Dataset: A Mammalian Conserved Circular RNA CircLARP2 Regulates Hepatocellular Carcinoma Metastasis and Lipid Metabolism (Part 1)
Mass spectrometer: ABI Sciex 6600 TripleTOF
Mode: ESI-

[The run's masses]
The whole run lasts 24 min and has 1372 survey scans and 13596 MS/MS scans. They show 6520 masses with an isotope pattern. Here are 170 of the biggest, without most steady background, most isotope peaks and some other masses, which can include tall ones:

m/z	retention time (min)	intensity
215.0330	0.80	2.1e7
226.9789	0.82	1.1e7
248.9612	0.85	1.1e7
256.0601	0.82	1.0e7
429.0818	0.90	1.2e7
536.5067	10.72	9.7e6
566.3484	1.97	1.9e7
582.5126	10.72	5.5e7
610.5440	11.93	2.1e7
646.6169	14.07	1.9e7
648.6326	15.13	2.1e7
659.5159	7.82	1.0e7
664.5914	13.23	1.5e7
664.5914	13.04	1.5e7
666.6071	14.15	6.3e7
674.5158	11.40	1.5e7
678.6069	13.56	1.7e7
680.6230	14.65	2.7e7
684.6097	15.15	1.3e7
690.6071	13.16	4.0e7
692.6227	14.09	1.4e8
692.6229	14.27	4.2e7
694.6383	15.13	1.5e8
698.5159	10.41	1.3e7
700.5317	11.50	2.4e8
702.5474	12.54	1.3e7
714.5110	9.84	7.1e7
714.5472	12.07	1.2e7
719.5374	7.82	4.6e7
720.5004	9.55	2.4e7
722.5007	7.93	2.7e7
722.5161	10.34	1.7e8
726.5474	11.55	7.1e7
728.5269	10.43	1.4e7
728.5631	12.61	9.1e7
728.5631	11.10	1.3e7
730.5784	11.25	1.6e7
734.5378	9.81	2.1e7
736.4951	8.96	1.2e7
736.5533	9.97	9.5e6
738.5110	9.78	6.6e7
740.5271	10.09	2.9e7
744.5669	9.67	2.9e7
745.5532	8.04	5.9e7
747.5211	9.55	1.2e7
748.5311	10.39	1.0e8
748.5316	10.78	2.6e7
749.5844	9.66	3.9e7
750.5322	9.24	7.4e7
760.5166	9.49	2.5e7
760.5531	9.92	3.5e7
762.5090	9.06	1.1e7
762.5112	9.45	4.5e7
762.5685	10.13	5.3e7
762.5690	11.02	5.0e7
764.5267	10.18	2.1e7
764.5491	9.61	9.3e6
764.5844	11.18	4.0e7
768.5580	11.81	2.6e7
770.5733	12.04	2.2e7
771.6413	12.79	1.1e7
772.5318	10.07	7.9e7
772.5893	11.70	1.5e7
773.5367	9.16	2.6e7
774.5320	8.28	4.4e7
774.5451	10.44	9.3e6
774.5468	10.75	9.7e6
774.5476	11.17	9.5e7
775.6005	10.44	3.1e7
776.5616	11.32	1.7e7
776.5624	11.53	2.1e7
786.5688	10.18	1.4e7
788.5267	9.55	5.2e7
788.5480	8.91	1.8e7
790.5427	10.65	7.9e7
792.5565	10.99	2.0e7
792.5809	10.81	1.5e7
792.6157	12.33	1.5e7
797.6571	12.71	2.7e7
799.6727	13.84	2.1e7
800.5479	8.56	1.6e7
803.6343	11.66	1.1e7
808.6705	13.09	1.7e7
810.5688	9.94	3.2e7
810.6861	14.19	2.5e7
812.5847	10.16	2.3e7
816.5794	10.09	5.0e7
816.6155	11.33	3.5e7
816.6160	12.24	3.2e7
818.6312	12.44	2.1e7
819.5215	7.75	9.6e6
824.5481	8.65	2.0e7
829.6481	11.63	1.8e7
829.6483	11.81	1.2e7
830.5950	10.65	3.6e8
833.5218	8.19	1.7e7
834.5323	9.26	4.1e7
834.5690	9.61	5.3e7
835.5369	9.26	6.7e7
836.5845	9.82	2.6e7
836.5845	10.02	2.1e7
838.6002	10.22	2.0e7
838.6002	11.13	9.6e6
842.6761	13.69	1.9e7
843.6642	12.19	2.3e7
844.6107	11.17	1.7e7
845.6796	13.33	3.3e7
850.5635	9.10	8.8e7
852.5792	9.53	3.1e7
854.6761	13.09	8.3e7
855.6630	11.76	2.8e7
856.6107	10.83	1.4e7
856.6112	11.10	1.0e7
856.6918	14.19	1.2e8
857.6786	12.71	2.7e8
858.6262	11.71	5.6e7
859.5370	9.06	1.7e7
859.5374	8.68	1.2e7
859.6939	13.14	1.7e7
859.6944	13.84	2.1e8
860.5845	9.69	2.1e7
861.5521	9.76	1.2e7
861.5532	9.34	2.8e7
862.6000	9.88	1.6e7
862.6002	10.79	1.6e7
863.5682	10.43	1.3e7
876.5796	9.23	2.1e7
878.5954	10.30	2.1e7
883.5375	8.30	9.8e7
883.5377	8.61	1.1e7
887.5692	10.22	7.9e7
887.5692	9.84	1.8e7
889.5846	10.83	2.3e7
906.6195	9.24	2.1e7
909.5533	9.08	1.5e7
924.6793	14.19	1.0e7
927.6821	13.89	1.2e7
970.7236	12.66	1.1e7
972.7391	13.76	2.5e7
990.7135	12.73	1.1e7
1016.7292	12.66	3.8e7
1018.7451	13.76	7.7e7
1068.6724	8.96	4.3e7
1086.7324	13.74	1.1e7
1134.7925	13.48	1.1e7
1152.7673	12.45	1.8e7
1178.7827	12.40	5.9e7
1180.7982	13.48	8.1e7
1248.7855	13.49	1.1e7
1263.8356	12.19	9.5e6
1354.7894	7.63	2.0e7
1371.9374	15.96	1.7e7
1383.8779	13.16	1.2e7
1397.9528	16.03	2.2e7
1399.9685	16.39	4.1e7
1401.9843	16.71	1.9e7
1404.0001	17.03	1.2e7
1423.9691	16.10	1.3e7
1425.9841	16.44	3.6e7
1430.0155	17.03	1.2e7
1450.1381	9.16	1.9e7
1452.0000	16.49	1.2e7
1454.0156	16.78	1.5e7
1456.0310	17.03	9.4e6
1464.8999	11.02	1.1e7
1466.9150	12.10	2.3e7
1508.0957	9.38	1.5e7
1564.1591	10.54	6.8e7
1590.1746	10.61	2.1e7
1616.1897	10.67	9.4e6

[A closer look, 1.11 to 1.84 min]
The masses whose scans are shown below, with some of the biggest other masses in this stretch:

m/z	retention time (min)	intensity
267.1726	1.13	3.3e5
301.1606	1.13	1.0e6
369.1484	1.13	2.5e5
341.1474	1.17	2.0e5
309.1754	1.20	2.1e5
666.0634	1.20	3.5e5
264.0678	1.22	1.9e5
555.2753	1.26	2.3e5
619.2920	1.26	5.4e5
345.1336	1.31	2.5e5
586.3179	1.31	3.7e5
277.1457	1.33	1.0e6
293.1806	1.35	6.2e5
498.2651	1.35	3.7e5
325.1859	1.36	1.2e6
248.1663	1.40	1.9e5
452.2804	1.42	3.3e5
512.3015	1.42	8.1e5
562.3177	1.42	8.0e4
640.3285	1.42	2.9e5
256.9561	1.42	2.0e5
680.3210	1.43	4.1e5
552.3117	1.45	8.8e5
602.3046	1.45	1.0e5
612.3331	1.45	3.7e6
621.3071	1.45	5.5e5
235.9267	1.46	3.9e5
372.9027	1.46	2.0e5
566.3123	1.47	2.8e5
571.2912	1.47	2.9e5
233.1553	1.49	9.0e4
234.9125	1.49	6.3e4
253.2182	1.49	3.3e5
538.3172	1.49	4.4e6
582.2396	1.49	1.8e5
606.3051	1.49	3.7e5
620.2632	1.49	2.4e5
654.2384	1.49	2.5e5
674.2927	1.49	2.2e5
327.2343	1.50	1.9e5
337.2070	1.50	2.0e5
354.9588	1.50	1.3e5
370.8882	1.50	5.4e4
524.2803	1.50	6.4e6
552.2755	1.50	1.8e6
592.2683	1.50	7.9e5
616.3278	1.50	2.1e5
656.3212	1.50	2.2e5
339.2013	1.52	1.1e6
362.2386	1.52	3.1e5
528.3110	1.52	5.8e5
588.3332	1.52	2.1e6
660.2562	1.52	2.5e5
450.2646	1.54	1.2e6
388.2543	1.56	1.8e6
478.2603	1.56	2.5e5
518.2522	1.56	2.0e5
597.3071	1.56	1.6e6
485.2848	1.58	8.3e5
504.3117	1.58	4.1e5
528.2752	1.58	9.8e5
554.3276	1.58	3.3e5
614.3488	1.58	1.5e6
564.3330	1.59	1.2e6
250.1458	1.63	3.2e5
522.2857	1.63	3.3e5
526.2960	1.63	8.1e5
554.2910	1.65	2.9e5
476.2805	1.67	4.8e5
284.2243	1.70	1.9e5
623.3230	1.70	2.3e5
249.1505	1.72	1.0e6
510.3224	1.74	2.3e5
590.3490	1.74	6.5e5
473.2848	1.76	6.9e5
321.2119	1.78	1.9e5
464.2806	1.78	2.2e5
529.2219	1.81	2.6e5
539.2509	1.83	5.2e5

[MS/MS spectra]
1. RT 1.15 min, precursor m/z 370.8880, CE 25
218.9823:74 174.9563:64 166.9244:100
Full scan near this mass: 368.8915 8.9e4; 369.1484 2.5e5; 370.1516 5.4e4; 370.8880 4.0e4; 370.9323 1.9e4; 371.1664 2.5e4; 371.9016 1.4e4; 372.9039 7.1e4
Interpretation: Likely inorganic or metal-containing ion. A better scan would help confirm this. Estimated probability 0.78. The spectrum may be mixed.

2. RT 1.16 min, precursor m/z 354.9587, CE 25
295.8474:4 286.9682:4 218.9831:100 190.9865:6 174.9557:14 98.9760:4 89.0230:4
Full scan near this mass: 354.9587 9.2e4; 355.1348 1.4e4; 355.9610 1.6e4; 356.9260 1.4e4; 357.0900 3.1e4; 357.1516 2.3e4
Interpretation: Likely inorganic or metal-containing ion. Estimated probability 0.80.

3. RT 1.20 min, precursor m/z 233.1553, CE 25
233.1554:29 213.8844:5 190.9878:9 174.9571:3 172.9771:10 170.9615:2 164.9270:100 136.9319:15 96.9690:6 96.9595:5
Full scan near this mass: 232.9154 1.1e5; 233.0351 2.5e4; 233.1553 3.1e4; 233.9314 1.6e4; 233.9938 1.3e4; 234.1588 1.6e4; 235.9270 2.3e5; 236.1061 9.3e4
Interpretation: Likely inorganic or metal-containing ion. Estimated probability 0.80. The spectrum may be mixed.

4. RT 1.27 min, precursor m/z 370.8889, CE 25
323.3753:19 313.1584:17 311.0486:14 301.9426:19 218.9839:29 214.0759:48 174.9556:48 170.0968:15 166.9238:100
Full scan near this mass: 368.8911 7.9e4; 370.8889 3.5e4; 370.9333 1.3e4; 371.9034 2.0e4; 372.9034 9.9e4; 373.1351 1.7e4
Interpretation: Likely inorganic or metal-containing ion. A better scan would help confirm this. Estimated probability 0.78.

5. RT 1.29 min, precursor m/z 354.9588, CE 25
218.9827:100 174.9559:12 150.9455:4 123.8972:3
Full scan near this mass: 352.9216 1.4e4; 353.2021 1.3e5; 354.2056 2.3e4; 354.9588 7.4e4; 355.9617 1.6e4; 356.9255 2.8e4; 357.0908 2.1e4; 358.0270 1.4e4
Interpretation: Likely inorganic or metal-containing ion. Estimated probability 0.65.

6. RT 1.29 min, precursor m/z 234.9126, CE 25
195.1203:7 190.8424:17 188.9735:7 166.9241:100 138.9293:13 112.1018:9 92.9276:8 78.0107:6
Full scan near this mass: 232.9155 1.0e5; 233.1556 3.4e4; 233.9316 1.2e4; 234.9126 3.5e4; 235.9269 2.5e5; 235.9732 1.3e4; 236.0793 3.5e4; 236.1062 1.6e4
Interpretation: Likely inorganic or metal-containing ion. Estimated probability 0.80.

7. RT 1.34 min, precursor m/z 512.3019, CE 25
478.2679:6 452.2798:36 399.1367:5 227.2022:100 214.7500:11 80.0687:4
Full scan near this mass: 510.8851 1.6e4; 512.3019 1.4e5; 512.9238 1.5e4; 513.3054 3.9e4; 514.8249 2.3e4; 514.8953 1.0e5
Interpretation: LPC 14:0, C22H46NO7P, [M+HCOO]-; lysophosphatidylcholine by its class-specific fragments.
Fragment ions:
  452.2798 C21H43NO7P- (loss of C2H4O2)
  227.2022 C14H27O2-

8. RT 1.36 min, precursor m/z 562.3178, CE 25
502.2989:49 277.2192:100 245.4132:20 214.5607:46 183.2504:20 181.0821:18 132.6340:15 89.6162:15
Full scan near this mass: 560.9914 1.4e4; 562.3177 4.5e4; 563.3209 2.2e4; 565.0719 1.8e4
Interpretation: A weak lead: LPC 18:3, C26H48NO7P, [M+HCOO]-.

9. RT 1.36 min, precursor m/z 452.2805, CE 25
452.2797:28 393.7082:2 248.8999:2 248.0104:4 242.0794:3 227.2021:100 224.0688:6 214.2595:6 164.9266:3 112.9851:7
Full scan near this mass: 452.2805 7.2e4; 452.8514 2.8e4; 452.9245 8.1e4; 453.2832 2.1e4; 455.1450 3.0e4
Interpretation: Elutes with scan 7, which has this ion among its fragments, so it may be a piece formed before the scan. Without that clue: Ion C21H43NO7P-, likely [M-H]- of C21H44NO7P; structure open. Estimated probability 0.96. Class: Glycerophospholipids.
Fragment ions:
  452.2797 C21H43NO7P- precursor
  227.2021 C14H27O2-

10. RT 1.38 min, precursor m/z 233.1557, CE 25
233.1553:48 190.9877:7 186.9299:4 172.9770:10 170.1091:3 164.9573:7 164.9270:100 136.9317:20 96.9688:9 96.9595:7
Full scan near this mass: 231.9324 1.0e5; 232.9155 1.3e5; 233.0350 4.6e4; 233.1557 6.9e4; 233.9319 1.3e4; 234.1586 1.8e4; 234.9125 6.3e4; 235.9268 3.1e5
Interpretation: Likely inorganic or metal-containing ion. Estimated probability 0.80. The spectrum may be mixed.

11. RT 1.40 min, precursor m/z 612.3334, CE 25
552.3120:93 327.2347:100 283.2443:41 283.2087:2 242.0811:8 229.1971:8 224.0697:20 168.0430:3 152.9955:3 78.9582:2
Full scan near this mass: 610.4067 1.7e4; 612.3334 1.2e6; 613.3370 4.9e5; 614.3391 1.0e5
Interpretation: Fragments are those of a lysophosphatidylcholine. Mass fits LPC 22:6, C30H50NO7P, as [M+HCOO]-. The chain is known only by its carbons and double bonds.
Fragment ions:
  552.3120 C29H47NO7P- (loss of C2H4O2)
  327.2347 C22H31O2-
  283.2443 C21H31-
  242.0811 C7H17NO6P-
  229.1971 C17H25-
  224.0697 C7H15NO5P-

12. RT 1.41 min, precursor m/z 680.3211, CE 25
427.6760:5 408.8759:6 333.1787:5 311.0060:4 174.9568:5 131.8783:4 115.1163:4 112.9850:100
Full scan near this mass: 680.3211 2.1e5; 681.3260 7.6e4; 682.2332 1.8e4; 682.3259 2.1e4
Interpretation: Comes out with scan 11, and together they fit one molecule, C30H50NO7P, as [M+HCOO]- there and [M+HCOO+HCOONa]- here. The ion is then C32H52NNaO11P-.

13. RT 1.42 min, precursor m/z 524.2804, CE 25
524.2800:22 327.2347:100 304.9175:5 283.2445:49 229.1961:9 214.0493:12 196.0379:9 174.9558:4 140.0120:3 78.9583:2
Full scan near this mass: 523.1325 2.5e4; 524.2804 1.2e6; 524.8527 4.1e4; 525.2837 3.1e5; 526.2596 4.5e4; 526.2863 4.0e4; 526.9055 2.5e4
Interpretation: [M-H]- of LPE 22:6, C27H44NO7P (rule-based lipid annotation).
Fragment ions:
  524.2800 C27H43NO7P- precursor
  327.2347 C22H31O2-
  283.2445 C21H31-
  229.1961 C17H25-
  214.0493 C5H13NO6P-
  196.0379 C5H11NO5P-

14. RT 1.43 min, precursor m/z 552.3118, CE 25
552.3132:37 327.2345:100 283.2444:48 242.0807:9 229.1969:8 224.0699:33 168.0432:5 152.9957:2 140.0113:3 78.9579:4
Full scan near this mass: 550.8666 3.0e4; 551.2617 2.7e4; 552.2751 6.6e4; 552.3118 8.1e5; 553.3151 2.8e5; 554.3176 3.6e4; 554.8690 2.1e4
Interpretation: Comes out with scan 11, whose fragments include this mass, so it may be a piece broken off in the ion source. From this scan alone: Composition C29H47NO7P-; not identified further. Estimated probability 0.97. Class: Glycerophospholipids.
Fragment ions:
  552.3132 C29H47NO7P- precursor
  327.2345 C22H31O2-
  283.2444 C21H31-
  242.0807 C7H17NO6P-
  229.1969 C17H25-
  224.0699 C7H15NO5P-
  168.0432 C4H11NO4P-

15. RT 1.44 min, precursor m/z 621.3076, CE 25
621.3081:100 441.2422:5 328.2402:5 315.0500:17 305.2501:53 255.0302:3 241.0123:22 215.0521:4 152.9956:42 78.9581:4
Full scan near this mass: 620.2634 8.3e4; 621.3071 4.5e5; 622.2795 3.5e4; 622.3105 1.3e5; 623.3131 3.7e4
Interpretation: Level 3: LPI 20:3 | C29H51O12P | [M-H]-.
Fragment ions:
  621.3081 C29H50O12P- precursor
  441.2422 C23H38O6P-
  315.0500 C9H16O10P-
  305.2501 C20H33O2-
  241.0123 C6H10O8P-
  152.9956 C3H6O5P-

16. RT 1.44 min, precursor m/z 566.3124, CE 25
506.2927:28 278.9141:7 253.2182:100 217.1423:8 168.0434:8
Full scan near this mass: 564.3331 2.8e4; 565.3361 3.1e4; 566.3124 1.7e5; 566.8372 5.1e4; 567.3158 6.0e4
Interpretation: Ion C26H49NO10P-, likely [M+HCOO]- of C25H48NO8P; structure open. Estimated probability 0.98. Class: Glycerophospholipids.
Fragment ions:
  253.2182 C16H29O2-
  168.0434 C4H11NO4P-
Structure candidates for C25H48NO8P [M+HCOO]-, most likely first:
  CCCCCCC=CCCCCCCCC(=O)OCC(COP(=O)([O-])OCC[N+](C)(C)C)OC=O (in silico), p=0.05
  CCCCCCC=CCCCCCCCC(=O)OC(COC=O)COP(=O)([O-])OCC[N+](C)(C)C (in silico), p=0.05
  none of these, p=0.90

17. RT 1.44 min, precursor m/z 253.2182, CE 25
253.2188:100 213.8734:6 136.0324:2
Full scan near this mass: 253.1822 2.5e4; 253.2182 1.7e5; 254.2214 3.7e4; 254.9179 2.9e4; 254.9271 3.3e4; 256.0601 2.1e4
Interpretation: Appears at about the same time as scan 16, whose fragments include this mass, so it may be a piece formed before the scan. Without that clue: Ion formula probably C16H29O2-. A better scan would help confirm this.

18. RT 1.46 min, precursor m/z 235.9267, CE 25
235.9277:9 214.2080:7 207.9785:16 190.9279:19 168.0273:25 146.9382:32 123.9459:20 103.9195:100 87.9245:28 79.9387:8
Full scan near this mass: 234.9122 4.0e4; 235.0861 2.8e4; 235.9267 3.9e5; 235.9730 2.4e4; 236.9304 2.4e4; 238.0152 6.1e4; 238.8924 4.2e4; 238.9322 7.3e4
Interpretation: Likely inorganic or metal-containing ion. Estimated probability 0.80.

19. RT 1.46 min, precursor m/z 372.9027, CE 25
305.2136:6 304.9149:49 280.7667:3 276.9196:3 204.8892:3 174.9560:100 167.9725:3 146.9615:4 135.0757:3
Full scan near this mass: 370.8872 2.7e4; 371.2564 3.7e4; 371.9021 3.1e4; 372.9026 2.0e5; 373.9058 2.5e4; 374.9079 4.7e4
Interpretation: Likely inorganic or metal-containing ion. Estimated probability 0.80.

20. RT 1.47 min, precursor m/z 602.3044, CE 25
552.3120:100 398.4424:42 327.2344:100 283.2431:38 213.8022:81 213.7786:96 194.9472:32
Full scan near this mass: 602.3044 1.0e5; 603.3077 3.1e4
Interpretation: Comes out with scan 11, and together they fit one molecule, C30H50NO7P, as [M+HCOO]- there and [M+Cl]- here. That would make the ion C30H50ClNO7P-.

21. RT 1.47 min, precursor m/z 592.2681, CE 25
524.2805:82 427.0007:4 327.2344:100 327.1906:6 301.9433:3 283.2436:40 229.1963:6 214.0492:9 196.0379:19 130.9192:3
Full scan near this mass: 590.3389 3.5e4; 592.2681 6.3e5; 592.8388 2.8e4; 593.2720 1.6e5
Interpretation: Comes out with scan 13, and the two masses fit one molecule, C27H44NO7P, as [M-H]- there and [M-H+HCOONa]- here. A weak lead: LPE 22:6, C27H44NO7P, [M-H+HCOONa]-. This ion alone may not settle the call. Estimated probability 0.62.
Fragment ions:
  524.2805 C27H43NO7P- (loss of CHNaO2)
  327.2344 C22H31O2-
  283.2436 C21H31-
  229.1963 C17H25-

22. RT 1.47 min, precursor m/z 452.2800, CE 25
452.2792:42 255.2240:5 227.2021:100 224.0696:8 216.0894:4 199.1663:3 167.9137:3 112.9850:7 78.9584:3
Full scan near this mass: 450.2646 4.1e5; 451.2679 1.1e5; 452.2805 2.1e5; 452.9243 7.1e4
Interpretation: Comes out with scan 7, whose fragments include this mass, so it may be a piece formed before the scan. Without that clue: Ion C21H43NO7P-, likely [M-H]- of C21H44NO7P; structure open. Estimated probability 0.97. Class: Glycerophospholipids.
Fragment ions:
  452.2792 C21H43NO7P- precursor
  227.2021 C14H27O2-
  224.0696 C7H15NO5P-

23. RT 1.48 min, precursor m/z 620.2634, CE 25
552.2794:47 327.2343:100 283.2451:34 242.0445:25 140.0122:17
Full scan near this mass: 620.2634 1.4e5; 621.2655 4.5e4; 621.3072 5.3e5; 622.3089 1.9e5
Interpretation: Formula candidates: C24H48NO13P2- 0.76. If C24H48NO13P2-: fragment formulas: 327.2343 C22H31O2-, 242.0445 C6H13NO7P-, 140.0122 C2H7NO4P-. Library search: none.

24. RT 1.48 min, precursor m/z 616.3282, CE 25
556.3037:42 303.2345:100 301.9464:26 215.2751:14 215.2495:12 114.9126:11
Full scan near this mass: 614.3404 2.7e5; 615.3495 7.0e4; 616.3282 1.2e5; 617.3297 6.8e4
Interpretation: Ion formula probably C30H51NO10P-.

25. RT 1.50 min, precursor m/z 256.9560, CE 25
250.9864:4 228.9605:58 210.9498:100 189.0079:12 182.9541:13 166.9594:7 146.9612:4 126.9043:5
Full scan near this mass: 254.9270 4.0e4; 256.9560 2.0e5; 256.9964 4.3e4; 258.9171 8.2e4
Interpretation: Likely inorganic or metal-containing ion. Estimated probability 0.80.

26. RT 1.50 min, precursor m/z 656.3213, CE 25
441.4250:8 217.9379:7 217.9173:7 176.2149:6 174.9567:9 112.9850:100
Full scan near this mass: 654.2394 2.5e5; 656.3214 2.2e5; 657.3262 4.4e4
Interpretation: Ion formula probably C30H52NNaO11P-. This ion alone may not settle the call.

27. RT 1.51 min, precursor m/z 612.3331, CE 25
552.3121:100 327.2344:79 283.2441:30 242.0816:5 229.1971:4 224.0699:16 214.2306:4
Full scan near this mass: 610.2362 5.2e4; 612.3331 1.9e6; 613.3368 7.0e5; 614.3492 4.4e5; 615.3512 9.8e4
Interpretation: Level 3: LPC 22:6 | C30H50NO7P | [M+HCOO]-.
Fragment ions:
  552.3121 C29H47NO7P- (loss of C2H4O2)
  327.2344 C22H31O2-
  283.2441 C21H31-
  242.0816 C7H17NO6P-
  224.0699 C7H15NO5P-

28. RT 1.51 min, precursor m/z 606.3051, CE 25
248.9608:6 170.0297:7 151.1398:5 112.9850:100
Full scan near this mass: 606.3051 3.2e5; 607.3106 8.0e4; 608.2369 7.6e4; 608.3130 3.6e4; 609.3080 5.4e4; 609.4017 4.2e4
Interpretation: A weak lead: LPE 19:1, C24H48NO7P, [M+CF3COO]-. This ion alone may not settle the call. Estimated probability 0.55.

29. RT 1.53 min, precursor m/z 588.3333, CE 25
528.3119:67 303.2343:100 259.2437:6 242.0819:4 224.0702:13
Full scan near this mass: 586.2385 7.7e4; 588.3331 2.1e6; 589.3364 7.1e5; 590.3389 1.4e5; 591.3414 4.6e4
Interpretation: [M+HCOO]- of LPC 20:4, C28H50NO7P (rule-based lipid annotation). Double-bond position and branching are not determined.
Fragment ions:
  528.3119 C27H47NO7P- (loss of C2H4O2)
  303.2343 C20H31O2-
  259.2437 C19H31-
  224.0702 C7H15NO5P-

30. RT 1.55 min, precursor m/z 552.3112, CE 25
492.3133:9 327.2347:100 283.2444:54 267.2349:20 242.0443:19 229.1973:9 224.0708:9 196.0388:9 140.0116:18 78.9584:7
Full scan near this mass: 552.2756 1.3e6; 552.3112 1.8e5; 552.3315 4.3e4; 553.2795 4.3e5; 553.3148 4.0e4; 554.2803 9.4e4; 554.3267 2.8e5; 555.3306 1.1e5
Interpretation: Comes out with scan 11, whose fragments include this mass, so it may be a piece broken off in the ion source. From this scan alone: A weak lead: LPE 24:6, C29H48NO7P, [M-H]-. Estimated probability 0.64. The spectrum may be mixed.
Fragment ions:
  327.2347 C22H31O2-
  283.2444 C21H31-
  242.0443 C6H13NO7P-
  229.1973 C17H25-
  224.0708 C7H15NO5P-
  196.0388 C5H11NO5P-
  140.0116 C2H7NO4P-
  78.9584 O3P-

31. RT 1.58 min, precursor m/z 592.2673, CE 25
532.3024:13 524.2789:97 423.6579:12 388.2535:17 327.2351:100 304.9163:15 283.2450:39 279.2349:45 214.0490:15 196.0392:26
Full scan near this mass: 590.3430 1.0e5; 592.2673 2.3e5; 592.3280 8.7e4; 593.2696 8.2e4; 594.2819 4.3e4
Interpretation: Comes out with scan 13, and together they fit one molecule, C27H44NO7P, as [M-H]- there and [M-H+HCOONa]- here. Going by this scan only: Formula candidates: C23H48NO12P2- 0.39. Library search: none.

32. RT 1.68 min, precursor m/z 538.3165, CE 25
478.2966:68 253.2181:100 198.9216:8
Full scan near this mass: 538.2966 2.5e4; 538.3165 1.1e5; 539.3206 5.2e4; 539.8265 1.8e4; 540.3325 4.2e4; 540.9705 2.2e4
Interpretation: Appears at about the same time as scan 28, and together they fit one molecule, C24H48NO7P, as [M+CF3COO]- there and [M+HCOO]- here. That would make the ion C25H49NO9P-.
Fragment ions:
  478.2966 C23H45NO7P- (loss of C2H4O2)
  253.2181 C16H29O2-

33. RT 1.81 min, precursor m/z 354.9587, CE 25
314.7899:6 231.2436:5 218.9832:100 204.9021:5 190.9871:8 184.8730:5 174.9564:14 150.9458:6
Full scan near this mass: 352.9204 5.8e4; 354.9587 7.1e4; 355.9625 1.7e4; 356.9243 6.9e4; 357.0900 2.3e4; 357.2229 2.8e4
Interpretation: Likely inorganic or metal-containing ion. Estimated probability 0.80.

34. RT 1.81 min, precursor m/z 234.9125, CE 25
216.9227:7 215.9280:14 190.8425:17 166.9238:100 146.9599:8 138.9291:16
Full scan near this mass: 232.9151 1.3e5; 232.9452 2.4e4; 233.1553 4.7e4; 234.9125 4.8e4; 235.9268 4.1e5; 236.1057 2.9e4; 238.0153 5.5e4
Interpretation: Likely inorganic or metal-containing ion. Estimated probability 0.80.

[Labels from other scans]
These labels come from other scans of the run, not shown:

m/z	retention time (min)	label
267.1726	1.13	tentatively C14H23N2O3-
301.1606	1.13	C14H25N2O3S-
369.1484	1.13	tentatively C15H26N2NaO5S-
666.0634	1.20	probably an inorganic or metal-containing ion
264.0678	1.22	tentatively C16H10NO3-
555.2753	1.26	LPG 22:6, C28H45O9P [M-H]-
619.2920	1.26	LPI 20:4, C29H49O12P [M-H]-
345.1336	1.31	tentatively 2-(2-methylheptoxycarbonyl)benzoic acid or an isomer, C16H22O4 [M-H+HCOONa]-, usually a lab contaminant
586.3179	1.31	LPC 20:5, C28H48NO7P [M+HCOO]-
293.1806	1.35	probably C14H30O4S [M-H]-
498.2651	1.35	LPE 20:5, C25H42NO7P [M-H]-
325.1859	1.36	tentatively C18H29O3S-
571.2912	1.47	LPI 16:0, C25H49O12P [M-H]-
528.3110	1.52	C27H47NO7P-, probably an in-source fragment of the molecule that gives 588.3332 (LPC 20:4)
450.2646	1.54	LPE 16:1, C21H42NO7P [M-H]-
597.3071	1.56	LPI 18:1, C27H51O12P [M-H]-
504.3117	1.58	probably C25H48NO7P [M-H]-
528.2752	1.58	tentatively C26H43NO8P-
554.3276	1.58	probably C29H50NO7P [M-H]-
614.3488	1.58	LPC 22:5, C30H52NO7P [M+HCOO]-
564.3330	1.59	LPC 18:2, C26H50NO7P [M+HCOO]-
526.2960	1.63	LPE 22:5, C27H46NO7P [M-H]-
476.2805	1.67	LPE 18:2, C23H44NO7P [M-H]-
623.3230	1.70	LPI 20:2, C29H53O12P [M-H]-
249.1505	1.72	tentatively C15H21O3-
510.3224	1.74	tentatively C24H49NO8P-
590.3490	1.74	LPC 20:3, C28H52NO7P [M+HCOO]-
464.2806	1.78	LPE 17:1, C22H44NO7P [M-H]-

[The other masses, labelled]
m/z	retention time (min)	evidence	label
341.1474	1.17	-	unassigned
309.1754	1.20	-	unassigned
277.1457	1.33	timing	probably [M-H]- of the molecule that gives 345.1336 (tentatively 2-(2-methylheptoxycarbonyl)benzoic acid or an isomer), usually a lab contaminant
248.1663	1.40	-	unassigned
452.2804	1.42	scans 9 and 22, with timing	C21H43NO7P-, probably an in-source fragment of the molecule that gives 512.3015 (LPC 14:0)
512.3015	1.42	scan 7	LPC 14:0, C22H46NO7P [M+HCOO]-
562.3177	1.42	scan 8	tentatively LPC 18:3, C26H48NO7P [M+HCOO]-
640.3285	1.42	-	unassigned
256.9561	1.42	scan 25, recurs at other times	probably an inorganic or metal-containing ion (perhaps background, or a peak's tail)
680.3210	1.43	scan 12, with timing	probably [M+HCOO+HCOONa]- of the molecule that gives 612.3331 (LPC 22:6)
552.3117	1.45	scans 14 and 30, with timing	tentatively LPE 24:6, C29H48NO7P [M-H]- (the spectrum may be mixed), though it may just be an in-source fragment of the molecule that gives 612.3331 (LPC 22:6)
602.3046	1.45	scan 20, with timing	probably [M+Cl]- of the molecule that gives 612.3331 (LPC 22:6)
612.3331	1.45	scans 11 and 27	LPC 22:6, C30H50NO7P [M+HCOO]-
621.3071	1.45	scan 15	LPI 20:3, C29H51O12P [M-H]-
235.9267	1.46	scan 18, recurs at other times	probably an inorganic or metal-containing ion (perhaps background, or a peak's tail)
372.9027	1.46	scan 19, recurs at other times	probably an inorganic or metal-containing ion (perhaps background, or a peak's tail)
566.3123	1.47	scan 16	probably C25H48NO8P [M+HCOO]-
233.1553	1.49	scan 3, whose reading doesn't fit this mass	unassigned
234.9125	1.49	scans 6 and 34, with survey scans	probably an isotope peak of 232.9154
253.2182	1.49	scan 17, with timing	C16H29O2-, probably an in-source fragment of the molecule that gives 566.3123 (C25H48NO8P)
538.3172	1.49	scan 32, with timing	probably [M+HCOO]- of the molecule that gives 606.3051 (tentatively LPE 19:1)
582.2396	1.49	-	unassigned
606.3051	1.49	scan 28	tentatively LPE 19:1, C24H48NO7P [M+CF3COO]-
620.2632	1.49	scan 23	unassigned
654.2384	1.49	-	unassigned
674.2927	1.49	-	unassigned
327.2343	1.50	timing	probably an in-source fragment of the molecule that gives 524.2803 (LPE 22:6)
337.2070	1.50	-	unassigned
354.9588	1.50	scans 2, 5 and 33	probably an inorganic or metal-containing ion
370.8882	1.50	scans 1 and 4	probably an inorganic or metal-containing ion
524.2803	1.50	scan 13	LPE 22:6, C27H44NO7P [M-H]-
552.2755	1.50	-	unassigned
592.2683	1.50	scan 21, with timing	probably [M-H+HCOONa]- of the molecule that gives 524.2803 (LPE 22:6)
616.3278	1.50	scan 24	tentatively C30H51NO10P-
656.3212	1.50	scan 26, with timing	probably [M+HCOO+HCOONa]- of the molecule that gives 588.3332 (LPC 20:4)
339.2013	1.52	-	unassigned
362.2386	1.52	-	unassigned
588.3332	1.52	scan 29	LPC 20:4, C28H50NO7P [M+HCOO]-
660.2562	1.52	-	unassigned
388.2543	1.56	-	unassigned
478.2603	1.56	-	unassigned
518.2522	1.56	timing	probably [M-H+HCOONa]- of the molecule that gives 450.2646 (LPE 16:1)
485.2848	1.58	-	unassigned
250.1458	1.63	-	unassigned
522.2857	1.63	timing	probably [M+HCOO]- of the molecule that gives 476.2805 (LPE 18:2)
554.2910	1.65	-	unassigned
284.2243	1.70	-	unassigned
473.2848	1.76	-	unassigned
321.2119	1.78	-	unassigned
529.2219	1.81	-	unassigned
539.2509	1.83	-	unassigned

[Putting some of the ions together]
- At 1.31 min, 2 masses probably come from one molecule, tentatively 2-(2-methylheptoxycarbonyl)benzoic acid or an isomer (C16H22O4), usually a lab contaminant: 345.1336 [M-H+HCOONa]- and 277.1457 [M-H]-.
- At 1.42 min, 2 masses probably come from one molecule, LPC 14:0 (C22H46NO7P): 512.3015 [M+HCOO]- and 452.2804 fragment.
- At 1.45 min, 3 masses probably come from one molecule, LPC 22:6 (C30H50NO7P): 612.3331 [M+HCOO]-, 602.3046 [M+Cl]- and 680.3210 [M+HCOO+HCOONa]-.
- At 1.47 min, 2 masses probably come from one molecule, C25H48NO8P: 566.3123 [M+HCOO]- and 253.2182 fragment.
- At 1.49 min, 2 masses probably come from one molecule, tentatively LPE 19:1 (C24H48NO7P): 606.3051 [M+CF3COO]- and 538.3172 [M+HCOO]-.
- At 1.50 min, 3 masses probably come from one molecule, LPE 22:6 (C27H44NO7P): 524.2803 [M-H]-, 592.2683 [M-H+HCOONa]- and 327.2343 fragment.
- At 1.52 min, 3 masses probably come from one molecule, LPC 20:4 (C28H50NO7P): 588.3332 [M+HCOO]-, 656.3212 [M+HCOO+HCOONa]- and 528.3110 fragment.
- At 1.54 min, 2 masses probably come from one molecule, LPE 16:1 (C21H42NO7P): 450.2646 [M-H]- and 518.2522 [M-H+HCOONa]-.
- At 1.67 min, 2 masses probably come from one molecule, LPE 18:2 (C23H44NO7P): 476.2805 [M-H]- and 522.2857 [M+HCOO]-.